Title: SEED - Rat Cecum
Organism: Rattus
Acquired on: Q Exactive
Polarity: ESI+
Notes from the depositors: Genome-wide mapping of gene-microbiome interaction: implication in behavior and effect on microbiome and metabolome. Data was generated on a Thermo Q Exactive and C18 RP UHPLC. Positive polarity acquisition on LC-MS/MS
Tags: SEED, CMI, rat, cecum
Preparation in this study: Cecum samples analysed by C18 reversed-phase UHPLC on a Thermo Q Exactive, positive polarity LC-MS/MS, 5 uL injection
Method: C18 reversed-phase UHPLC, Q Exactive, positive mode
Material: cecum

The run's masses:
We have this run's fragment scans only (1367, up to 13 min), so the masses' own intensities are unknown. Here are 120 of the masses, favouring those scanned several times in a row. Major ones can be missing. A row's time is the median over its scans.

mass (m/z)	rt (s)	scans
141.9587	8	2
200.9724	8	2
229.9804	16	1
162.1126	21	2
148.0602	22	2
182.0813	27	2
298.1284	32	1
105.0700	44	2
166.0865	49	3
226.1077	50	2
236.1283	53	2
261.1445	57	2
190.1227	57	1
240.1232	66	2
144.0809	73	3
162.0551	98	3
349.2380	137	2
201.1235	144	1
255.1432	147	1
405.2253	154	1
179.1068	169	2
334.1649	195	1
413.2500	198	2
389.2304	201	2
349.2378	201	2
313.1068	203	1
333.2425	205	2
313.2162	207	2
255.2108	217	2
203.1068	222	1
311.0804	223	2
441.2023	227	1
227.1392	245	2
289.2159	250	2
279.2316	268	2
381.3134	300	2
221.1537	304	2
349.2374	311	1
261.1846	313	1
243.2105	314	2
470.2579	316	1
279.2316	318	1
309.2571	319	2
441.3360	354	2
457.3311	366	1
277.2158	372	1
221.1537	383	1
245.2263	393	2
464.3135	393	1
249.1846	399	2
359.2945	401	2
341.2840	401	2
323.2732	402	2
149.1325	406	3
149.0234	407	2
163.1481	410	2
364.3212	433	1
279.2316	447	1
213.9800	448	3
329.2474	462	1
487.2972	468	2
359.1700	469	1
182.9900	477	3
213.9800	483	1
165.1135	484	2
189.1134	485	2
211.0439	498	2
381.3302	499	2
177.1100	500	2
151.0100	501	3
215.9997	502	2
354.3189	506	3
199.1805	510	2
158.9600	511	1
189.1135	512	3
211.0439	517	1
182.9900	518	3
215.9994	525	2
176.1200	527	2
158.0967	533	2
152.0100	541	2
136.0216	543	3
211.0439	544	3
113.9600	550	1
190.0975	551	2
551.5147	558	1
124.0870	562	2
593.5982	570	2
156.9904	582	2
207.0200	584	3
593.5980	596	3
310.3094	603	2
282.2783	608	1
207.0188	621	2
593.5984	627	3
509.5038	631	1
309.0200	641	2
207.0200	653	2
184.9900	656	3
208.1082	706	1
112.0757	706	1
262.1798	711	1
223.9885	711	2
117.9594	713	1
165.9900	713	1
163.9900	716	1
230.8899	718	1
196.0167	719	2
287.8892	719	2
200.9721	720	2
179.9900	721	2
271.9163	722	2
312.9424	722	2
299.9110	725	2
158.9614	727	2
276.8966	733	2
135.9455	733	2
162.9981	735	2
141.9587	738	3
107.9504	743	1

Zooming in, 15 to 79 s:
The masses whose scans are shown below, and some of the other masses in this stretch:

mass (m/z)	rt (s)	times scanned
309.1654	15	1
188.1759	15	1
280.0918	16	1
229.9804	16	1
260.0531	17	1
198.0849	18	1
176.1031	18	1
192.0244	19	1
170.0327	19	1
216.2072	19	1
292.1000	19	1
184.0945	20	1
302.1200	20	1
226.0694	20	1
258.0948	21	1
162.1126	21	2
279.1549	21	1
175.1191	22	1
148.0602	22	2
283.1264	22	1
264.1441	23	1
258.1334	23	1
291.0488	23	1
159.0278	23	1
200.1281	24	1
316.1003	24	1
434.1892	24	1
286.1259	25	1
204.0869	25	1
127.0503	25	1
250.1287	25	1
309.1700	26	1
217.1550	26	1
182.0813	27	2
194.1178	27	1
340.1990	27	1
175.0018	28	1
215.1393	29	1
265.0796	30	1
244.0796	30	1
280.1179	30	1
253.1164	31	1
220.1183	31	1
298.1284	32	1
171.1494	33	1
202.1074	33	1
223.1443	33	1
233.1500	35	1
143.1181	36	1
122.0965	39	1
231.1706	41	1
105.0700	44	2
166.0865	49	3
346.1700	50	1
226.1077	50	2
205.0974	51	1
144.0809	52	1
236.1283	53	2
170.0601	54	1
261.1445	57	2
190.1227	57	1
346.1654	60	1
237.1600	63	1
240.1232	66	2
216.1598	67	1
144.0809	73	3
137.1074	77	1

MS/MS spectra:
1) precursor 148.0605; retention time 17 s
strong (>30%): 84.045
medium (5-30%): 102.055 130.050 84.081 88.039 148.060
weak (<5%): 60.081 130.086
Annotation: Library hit: glutamic acid; C5H9NO4; [M+H]+; NC(CCC(=O)O)C(=O)O. Regioisomers cannot be ruled out by MS2.
Assigned peaks: m/z 84.045 C4H6NO+; m/z 102.055 C4H8NO2+; m/z 130.050 C5H8NO3+; m/z 148.060 C5H10NO4+ (precursor)

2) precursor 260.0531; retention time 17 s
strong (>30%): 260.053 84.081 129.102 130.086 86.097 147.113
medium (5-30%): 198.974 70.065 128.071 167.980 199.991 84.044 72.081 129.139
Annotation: Best ion formula, uncertain: C11H11NNaO5+. This ion alone may not settle the call.

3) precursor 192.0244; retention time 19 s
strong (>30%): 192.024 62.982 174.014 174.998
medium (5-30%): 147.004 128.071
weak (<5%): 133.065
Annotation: Elutes with scan 1, and the two masses fit one molecule, C5H9NO4, as [M+H]+ there and [M+2Na-H]+ here. Without that clue: Neutral losses: NH3 to 174.998, H2O to 174.014, CH3NO to 147.004, C5H7NO3 to 62.982. Formula: undetermined. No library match.

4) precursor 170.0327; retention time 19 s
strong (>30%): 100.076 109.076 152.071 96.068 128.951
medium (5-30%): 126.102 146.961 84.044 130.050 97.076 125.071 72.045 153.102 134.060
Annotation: Reads as inorganic or metal-containing ion. This scan alone may not settle the call.

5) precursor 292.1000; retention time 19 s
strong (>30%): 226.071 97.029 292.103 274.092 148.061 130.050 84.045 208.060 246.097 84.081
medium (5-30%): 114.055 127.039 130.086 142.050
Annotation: Best ion formula, uncertain: C11H18NO8+.
Assigned peaks: m/z 84.045 C4H6NO+; m/z 84.081 C5H10N+; m/z 97.029 C5H5O2+; m/z 114.055 C5H8NO2+; m/z 127.039 C6H7O3+; m/z 130.050 C5H8NO3+; m/z 130.086 C6H12NO2+; m/z 142.050 C6H8NO3+; m/z 148.061 C5H10NO4+; m/z 208.060 C10H10NO4+; m/z 226.071 C10H12NO5+; m/z 246.097 C10H16NO6+; m/z 274.092 C11H16NO7+; m/z 292.103 C11H18NO8+ (precursor)

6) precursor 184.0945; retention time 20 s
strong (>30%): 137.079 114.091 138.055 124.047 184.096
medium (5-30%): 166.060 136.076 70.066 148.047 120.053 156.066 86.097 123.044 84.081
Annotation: The ion is C7H15NNaO3+. This scan alone may not settle the call.

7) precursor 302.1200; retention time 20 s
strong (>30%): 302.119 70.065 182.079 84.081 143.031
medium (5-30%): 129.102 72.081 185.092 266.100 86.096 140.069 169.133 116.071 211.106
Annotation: Neutral losses: 2 H2O to 266.100. Small ions: 116.071 C5H10NO2+, 86.096 C5H12N+, 84.081 C5H10N+, 72.081 C4H10N+, 70.065 C4H8N+. Possible markers: 84.081 (lysine or pipecolate immonium), 70.065 (proline immonium). Formula: undetermined. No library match.

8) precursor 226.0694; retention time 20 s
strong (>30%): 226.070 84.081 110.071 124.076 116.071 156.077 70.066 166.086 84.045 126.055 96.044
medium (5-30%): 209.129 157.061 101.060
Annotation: Best ion formula, uncertain: C8H13NNaO5+. This ion alone may not settle the call.
Assigned peaks: m/z 70.066 C4H8N+; m/z 84.045 C4H6NO+; m/z 84.081 C5H10N+; m/z 96.044 C5H6NO+; m/z 101.060 C5H9O2+; m/z 116.071 C5H10NO2+; m/z 124.076 C7H10NO+; m/z 126.055 C6H8NO2+; m/z 226.070 C8H13NNaO5+ (precursor)

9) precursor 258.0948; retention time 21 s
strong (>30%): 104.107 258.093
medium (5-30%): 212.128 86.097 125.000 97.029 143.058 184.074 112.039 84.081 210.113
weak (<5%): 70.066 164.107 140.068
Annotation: Small ions: 104.107 C5H14NO+, 86.097 C5H12N+, 84.081 C5H10N+. Possible markers: 104.107 (choline). Candidate ion formulas, none certain: C15H16NOS+, score 0.35; C9H17NNaO6+, score 0.12. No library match.

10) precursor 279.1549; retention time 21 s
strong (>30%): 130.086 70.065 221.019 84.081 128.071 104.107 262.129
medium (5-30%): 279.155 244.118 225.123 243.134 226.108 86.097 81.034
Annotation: [M+H]+ of C11H22N2O6; best candidate, uncertain: NC(CCCCNCC(=O)C(O)C(O)CO)C(=O)O.
Assigned peaks: m/z 70.065 C4H8N+; m/z 81.034 C5H5O+; m/z 84.081 C5H10N+; m/z 86.097 C5H12N+; m/z 104.107 C5H14NO+; m/z 128.071 C6H10NO2+; m/z 130.086 C6H12NO2+; m/z 225.123 C11H17N2O3+; m/z 226.108 C11H16NO4+; m/z 243.134 C11H19N2O4+; m/z 244.118 C11H18NO5+; m/z 262.129 C11H20NO6+; m/z 279.155 C11H23N2O6+ (precursor)
Candidates for C11H22N2O6 [M+H]+, with the chance of each: NC(CCCCNCC(=O)C(O)C(O)CO)C(=O)O (0.55); NC(CCCCNCC1(O)OCC(O)C1O)C(=O)O (0.11); NCCCCC(NCC1(O)OCC(O)C1O)C(=O)O (0.04); not listed (0.30)

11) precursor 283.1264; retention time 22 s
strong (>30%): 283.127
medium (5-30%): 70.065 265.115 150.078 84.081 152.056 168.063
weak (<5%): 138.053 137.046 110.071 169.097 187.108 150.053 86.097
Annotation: The ion is C11H20N2NaO5+. This ion alone may not settle the call.
Assigned peaks: m/z 70.065 C4H8N+; m/z 84.081 C5H10N+; m/z 86.097 C5H12N+; m/z 138.053 C5H9NNaO2+; m/z 150.053 C6H9NNaO2+; m/z 168.063 C6H11NNaO3+; m/z 169.097 C8H13N2O2+; m/z 187.108 C8H15N2O3+; m/z 265.115 C11H18N2NaO4+; m/z 283.127 C11H20N2NaO5+ (precursor)

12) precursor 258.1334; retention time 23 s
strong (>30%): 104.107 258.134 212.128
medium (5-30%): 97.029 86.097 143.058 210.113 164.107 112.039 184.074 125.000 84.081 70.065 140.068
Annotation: The ion is C12H20NO5+. This scan alone may not settle the call.
Assigned peaks: m/z 70.065 C4H8N+; m/z 84.081 C5H10N+; m/z 86.097 C5H12N+; m/z 97.029 C5H5O2+; m/z 104.107 C5H14NO+; m/z 112.039 C5H6NO2+; m/z 164.107 C10H14NO+; m/z 210.113 C11H16NO3+; m/z 212.128 C11H18NO3+; m/z 258.134 C12H20NO5+ (precursor)

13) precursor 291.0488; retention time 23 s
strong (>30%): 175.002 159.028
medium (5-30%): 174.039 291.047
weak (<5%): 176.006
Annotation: Candidate ion formulas, none certain: C8H12N4O6P+, score 0.26. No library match.

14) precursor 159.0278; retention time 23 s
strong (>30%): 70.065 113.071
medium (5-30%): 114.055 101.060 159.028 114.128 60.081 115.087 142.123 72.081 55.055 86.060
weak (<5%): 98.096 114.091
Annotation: The ion is C5H4N4NaO+. Possibly formed in the source. Much of the strong signal is not assigned to this ion.

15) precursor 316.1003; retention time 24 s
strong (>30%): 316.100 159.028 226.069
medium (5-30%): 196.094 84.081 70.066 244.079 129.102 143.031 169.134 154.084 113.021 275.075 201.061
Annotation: Best ion formula, uncertain: C11H19NNaO8+. This ion alone may not settle the call.
Assigned peaks: m/z 70.066 C4H8N+; m/z 84.081 C5H10N+; m/z 113.021 C3H6NaO3+; m/z 143.031 C4H8NaO4+; m/z 154.084 C6H13NNaO2+; m/z 196.094 C8H15NNaO3+; m/z 201.061 C5H13O8+; m/z 226.069 C8H13NNaO5+; m/z 244.079 C8H15NNaO6+; m/z 275.075 C9H16NaO8+; m/z 316.100 C11H19NNaO8+ (precursor)

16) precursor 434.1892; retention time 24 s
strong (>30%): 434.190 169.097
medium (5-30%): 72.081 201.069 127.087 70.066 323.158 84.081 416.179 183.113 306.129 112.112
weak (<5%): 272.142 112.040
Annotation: Best ion formula, uncertain: C17H32N5O4S2+.
Assigned peaks: m/z 70.066 C4H8N+; m/z 72.081 C4H10N+; m/z 84.081 C5H10N+; m/z 112.040 C5H6NO2+; m/z 112.112 C7H14N+; m/z 127.087 C6H11N2O+; m/z 169.097 C8H13N2O2+; m/z 183.113 C9H15N2O2+; m/z 272.142 C12H22N3O2S+; m/z 306.129 C12H24N3O2S2+; m/z 416.179 C17H30N5O3S2+; m/z 434.190 C17H32N5O4S2+ (precursor)

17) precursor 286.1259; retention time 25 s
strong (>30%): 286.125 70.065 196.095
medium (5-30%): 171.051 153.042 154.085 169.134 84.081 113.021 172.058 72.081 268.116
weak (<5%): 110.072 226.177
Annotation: Ion C11H21NNaO6+, likely [M+Na]+ of C11H21NO6; structure open.
Assigned peaks: m/z 70.065 C4H8N+; m/z 72.081 C4H10N+; m/z 84.081 C5H10N+; m/z 113.021 C3H6NaO3+; m/z 153.042 C7H7NO3+•; m/z 154.085 C6H13NNaO2+; m/z 172.058 C5H11NNaO4+; m/z 196.095 C8H15NNaO3+; m/z 268.116 C11H19NNaO5+; m/z 286.125 C11H21NNaO6+ (precursor)

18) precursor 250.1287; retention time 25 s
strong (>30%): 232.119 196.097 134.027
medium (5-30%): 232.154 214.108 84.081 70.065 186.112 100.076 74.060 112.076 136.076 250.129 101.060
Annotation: Ion C10H20NO6+, likely [M+H]+ of C10H19NO6; structure open.
Assigned peaks: m/z 70.065 C4H8N+; m/z 74.060 C3H8NO+; m/z 84.081 C5H10N+; m/z 100.076 C5H10NO+; m/z 101.060 C5H9O2+; m/z 112.076 C6H10NO+; m/z 136.076 C8H10NO+; m/z 186.112 C9H16NO3+; m/z 196.097 C10H14NO3+; m/z 214.108 C10H16NO4+; m/z 232.119 C10H18NO5+; m/z 250.129 C10H20NO6+ (precursor)
Candidates for C10H19NO6 [M+H]+, with the chance of each: CC(C)C(NCC(=O)C(O)C(O)CO)C(=O)O (0.07); CC(C)C(NCC1(O)OCC(O)C1O)C(=O)O (in silico) (0.07); not listed (0.86)

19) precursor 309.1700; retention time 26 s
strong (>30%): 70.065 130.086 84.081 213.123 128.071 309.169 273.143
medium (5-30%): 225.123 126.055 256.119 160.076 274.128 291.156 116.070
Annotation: Small ions: 130.086 C6H12NO2+, 128.071 C6H10NO2+, 116.070 C5H10NO2+, 84.081 C5H10N+, 70.065 C4H8N+. Possible markers: 84.081 (lysine or pipecolate immonium), 70.065 (proline immonium). Formula: undetermined. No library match.

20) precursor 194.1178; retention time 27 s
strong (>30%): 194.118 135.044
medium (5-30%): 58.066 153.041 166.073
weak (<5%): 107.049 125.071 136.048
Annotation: [M]+ of C11H16NO2; best candidate, uncertain: (4-carboxyphenyl)methyl-trimethylazanium, C[N+](C)(C)Cc1ccc(C(=O)O)cc1.
Assigned peaks: m/z 58.066 C3H8N+; m/z 107.049 C7H7O+; m/z 135.044 C8H7O2+; m/z 194.118 C11H16NO2+ (precursor)
Candidates for C11H16NO2 [M]+, with the chance of each: (4-carboxyphenyl)methyl-trimethylazanium, C[N+](C)(C)Cc1ccc(C(=O)O)cc1 (0.55); (3-carboxyphenyl)methyl-trimethylazanium, C[N+](C)(C)Cc1cccc(C(=O)O)c1 (0.06); not listed (0.39)

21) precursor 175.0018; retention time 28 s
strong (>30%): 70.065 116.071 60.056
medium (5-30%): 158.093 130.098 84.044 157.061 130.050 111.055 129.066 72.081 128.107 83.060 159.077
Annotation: Best ion formula, uncertain: C5H4KN4O+. This ion alone may not settle the call. Much of the strong signal is not assigned to this ion.

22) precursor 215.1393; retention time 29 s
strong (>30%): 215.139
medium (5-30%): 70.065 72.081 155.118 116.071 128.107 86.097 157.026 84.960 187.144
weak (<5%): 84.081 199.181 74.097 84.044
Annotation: Ion C10H19N2O3+, likely [M+H]+ of C10H18N2O3; structure open.
Assigned peaks: m/z 70.065 C4H8N+; m/z 72.081 C4H10N+; m/z 74.097 C4H12N+; m/z 84.044 C4H6NO+; m/z 84.081 C5H10N+; m/z 86.097 C5H12N+; m/z 116.071 C5H10NO2+; m/z 128.107 C7H14NO+; m/z 155.118 C8H15N2O+; m/z 187.144 C9H19N2O2+; m/z 215.139 C10H19N2O3+ (precursor)
Candidates for C10H18N2O3 [M+H]+, with the chance of each: H-Pro-Val-OH, CC(C)C(NC(=O)C1CCCN1)C(=O)O (0.11); Valylproline, CC(C)C(N)C(=O)N1CCCC1C(=O)O (0.03); not listed (0.86)

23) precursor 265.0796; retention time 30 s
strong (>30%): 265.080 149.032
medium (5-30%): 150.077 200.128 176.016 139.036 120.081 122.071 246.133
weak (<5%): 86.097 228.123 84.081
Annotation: Likely Thymidine, Cc1cn(C2CC(O)C(CO)O2)c(=O)[nH]c1=O (C10H14N2O5, [M+Na]+).
Assigned peaks: m/z 120.081 C8H10N+; m/z 139.036 C5H8NaO3+; m/z 149.032 C5H6N2NaO2+; m/z 265.080 C10H14N2NaO5+ (precursor)
Candidates for C10H14N2O5 [M+Na]+, with the chance of each: Thymidine, Cc1cn(C2CC(O)C(CO)O2)c(=O)[nH]c1=O (0.79); not listed (0.21)

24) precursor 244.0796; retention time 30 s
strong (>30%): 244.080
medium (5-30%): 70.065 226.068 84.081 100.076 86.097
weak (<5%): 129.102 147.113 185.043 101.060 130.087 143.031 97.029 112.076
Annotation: Best ion formula, uncertain: C8H15NNaO6+.
Assigned peaks: m/z 70.065 C4H8N+; m/z 84.081 C5H10N+; m/z 86.097 C5H12N+; m/z 97.029 C5H5O2+; m/z 100.076 C5H10NO+; m/z 101.060 C5H9O2+; m/z 112.076 C6H10NO+; m/z 130.087 C6H12NO2+; m/z 143.031 C4H8NaO4+; m/z 226.068 C8H13NNaO5+; m/z 244.080 C8H15NNaO6+ (precursor)

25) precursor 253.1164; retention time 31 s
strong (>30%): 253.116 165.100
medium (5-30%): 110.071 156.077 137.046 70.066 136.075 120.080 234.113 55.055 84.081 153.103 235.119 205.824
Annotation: Best ion formula, uncertain: C10H18N2NaO4+.
Assigned peaks: m/z 55.055 C4H7+; m/z 70.066 C4H8N+; m/z 84.081 C5H10N+; m/z 120.080 C8H10N+; m/z 136.075 C8H10NO+; m/z 153.103 C8H13N2O+; m/z 165.100 C7H14N2NaO+; m/z 253.116 C10H18N2NaO4+ (precursor)
Candidates for C10H18N2O4 [M+Na]+, with the chance of each: N,N'-Diacetyl-lysine, CC(=O)NCCCCC(NC(C)=O)C(=O)O (0.44); not listed (0.56)

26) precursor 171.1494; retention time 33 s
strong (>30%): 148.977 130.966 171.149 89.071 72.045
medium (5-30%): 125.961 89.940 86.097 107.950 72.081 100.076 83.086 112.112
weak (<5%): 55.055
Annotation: Best ion formula, uncertain: C9H19N2O+. Much of the strong signal is not assigned to this ion.

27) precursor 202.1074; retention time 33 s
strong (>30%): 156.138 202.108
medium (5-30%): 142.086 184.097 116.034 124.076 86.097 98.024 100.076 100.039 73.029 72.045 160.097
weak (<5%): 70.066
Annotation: Likely pantothenic acid, CC(C)(CO)C(O)C(=O)NCCC(=O)O (C9H17NO5, [M+H-H2O]+).

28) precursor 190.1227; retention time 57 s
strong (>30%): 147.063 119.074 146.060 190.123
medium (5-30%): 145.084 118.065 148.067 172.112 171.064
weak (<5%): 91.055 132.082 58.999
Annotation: The ion is C12H16NO+. Possibly formed in the source.

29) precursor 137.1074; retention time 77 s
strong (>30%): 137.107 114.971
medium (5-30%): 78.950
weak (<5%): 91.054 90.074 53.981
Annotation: Ion C8H13N2+, likely [M+H]+ of C8H12N2; structure open.

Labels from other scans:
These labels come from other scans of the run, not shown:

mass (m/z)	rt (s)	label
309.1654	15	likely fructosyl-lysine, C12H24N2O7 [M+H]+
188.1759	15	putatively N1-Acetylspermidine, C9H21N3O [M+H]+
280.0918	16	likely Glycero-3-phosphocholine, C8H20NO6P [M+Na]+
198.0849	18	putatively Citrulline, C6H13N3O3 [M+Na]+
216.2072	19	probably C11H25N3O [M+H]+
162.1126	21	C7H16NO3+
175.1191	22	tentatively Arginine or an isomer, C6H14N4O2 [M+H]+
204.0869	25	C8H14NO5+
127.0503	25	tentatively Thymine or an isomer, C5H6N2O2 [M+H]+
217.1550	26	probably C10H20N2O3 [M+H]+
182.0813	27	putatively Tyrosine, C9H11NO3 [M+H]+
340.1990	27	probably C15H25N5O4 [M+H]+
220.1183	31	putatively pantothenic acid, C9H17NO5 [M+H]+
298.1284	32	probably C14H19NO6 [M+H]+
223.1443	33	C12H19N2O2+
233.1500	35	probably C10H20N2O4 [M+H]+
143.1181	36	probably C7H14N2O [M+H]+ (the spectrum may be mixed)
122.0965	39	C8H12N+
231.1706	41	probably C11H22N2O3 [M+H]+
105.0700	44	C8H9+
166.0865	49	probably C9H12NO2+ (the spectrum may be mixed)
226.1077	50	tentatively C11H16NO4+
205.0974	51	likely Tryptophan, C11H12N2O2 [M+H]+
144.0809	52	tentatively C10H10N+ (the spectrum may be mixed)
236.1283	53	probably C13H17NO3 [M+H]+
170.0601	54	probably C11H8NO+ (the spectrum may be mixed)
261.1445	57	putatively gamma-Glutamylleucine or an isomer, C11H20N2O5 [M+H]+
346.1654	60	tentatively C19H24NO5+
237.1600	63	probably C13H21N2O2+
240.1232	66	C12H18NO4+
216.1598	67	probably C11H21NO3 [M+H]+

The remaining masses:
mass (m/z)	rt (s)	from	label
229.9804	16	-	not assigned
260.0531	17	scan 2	tentatively C11H11NNaO5+
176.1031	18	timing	probably [M+H]+ of the molecule that gives 198.0849 (putatively Citrulline)
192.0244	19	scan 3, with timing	probably [M+2Na-H]+ of the molecule that gives 148.0602 (putatively glutamic acid)
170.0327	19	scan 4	probably an inorganic or metal-containing ion
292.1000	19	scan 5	tentatively C11H18NO8+
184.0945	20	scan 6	probably C7H15NNaO3+
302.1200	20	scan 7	not assigned
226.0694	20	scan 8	tentatively C8H13NNaO5+
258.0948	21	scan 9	not assigned
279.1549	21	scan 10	tentatively NC(CCCCNCC(=O)C(O)C(O)CO)C(=O)O, C11H22N2O6 [M+H]+
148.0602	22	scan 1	putatively glutamic acid, C5H9NO4 [M+H]+
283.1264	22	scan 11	probably C11H20N2NaO5+
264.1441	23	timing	probably [M+H]+ of the molecule that gives 286.1259 (C11H21NO6)
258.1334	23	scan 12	probably C12H20NO5+
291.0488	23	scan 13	not assigned
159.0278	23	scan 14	probably C5H4N4NaO+ (the spectrum may be mixed)
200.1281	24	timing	probably [M+H-NH3]+ of the molecule that gives 217.1550 (C10H20N2O3)
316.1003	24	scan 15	tentatively C11H19NNaO8+
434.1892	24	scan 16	tentatively C17H32N5O4S2+
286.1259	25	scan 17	probably C11H21NO6 [M+Na]+
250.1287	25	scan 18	probably C10H19NO6 [M+H]+
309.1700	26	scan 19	not assigned
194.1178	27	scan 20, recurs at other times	tentatively (4-carboxyphenyl)methyl-trimethylazanium, C11H16NO2 [M]+, usually a lab contaminant (perhaps background, or a peak's tail)
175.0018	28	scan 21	tentatively C5H4KN4O+ (the spectrum may be mixed)
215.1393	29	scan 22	probably C10H18N2O3 [M+H]+
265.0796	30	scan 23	likely Thymidine, C10H14N2O5 [M+Na]+
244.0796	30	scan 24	tentatively C8H15NNaO6+
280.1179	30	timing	probably [M+H-H2O]+ of the molecule that gives 298.1284 (C14H19NO6)
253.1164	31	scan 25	tentatively C10H18N2NaO4+
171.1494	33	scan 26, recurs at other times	tentatively C9H19N2O+ (the spectrum may be mixed) (perhaps background, or a peak's tail)
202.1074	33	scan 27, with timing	probably [M+H-H2O]+ of the molecule that gives 220.1183 (putatively pantothenic acid)
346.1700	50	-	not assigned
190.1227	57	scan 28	probably C12H16NO+
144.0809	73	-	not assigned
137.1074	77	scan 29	probably C8H12N2 [M+H]+

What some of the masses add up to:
- At 18 s, 2 masses probably come from one molecule, putatively Citrulline (C6H13N3O3): 198.0849 [M+Na]+ and 176.1031 [M+H]+.
- At 22 s, 2 masses probably come from one molecule, putatively glutamic acid (C5H9NO4): 148.0602 [M+H]+ and 192.0244 [M+2Na-H]+.
- At 25 s, 2 masses probably come from one molecule, C11H21NO6: 286.1259 [M+Na]+ and 264.1441 [M+H]+.
- At 26 s, 2 masses probably come from one molecule, C10H20N2O3: 217.1550 [M+H]+ and 200.1281 [M+H-NH3]+.
- At 31 s, 2 masses probably come from one molecule, putatively pantothenic acid (C9H17NO5): 220.1183 [M+H]+ and 202.1074 [M+H-H2O]+.
- At 32 s, 2 masses probably come from one molecule, C14H19NO6: 298.1284 [M+H]+ and 280.1179 [M+H-H2O]+.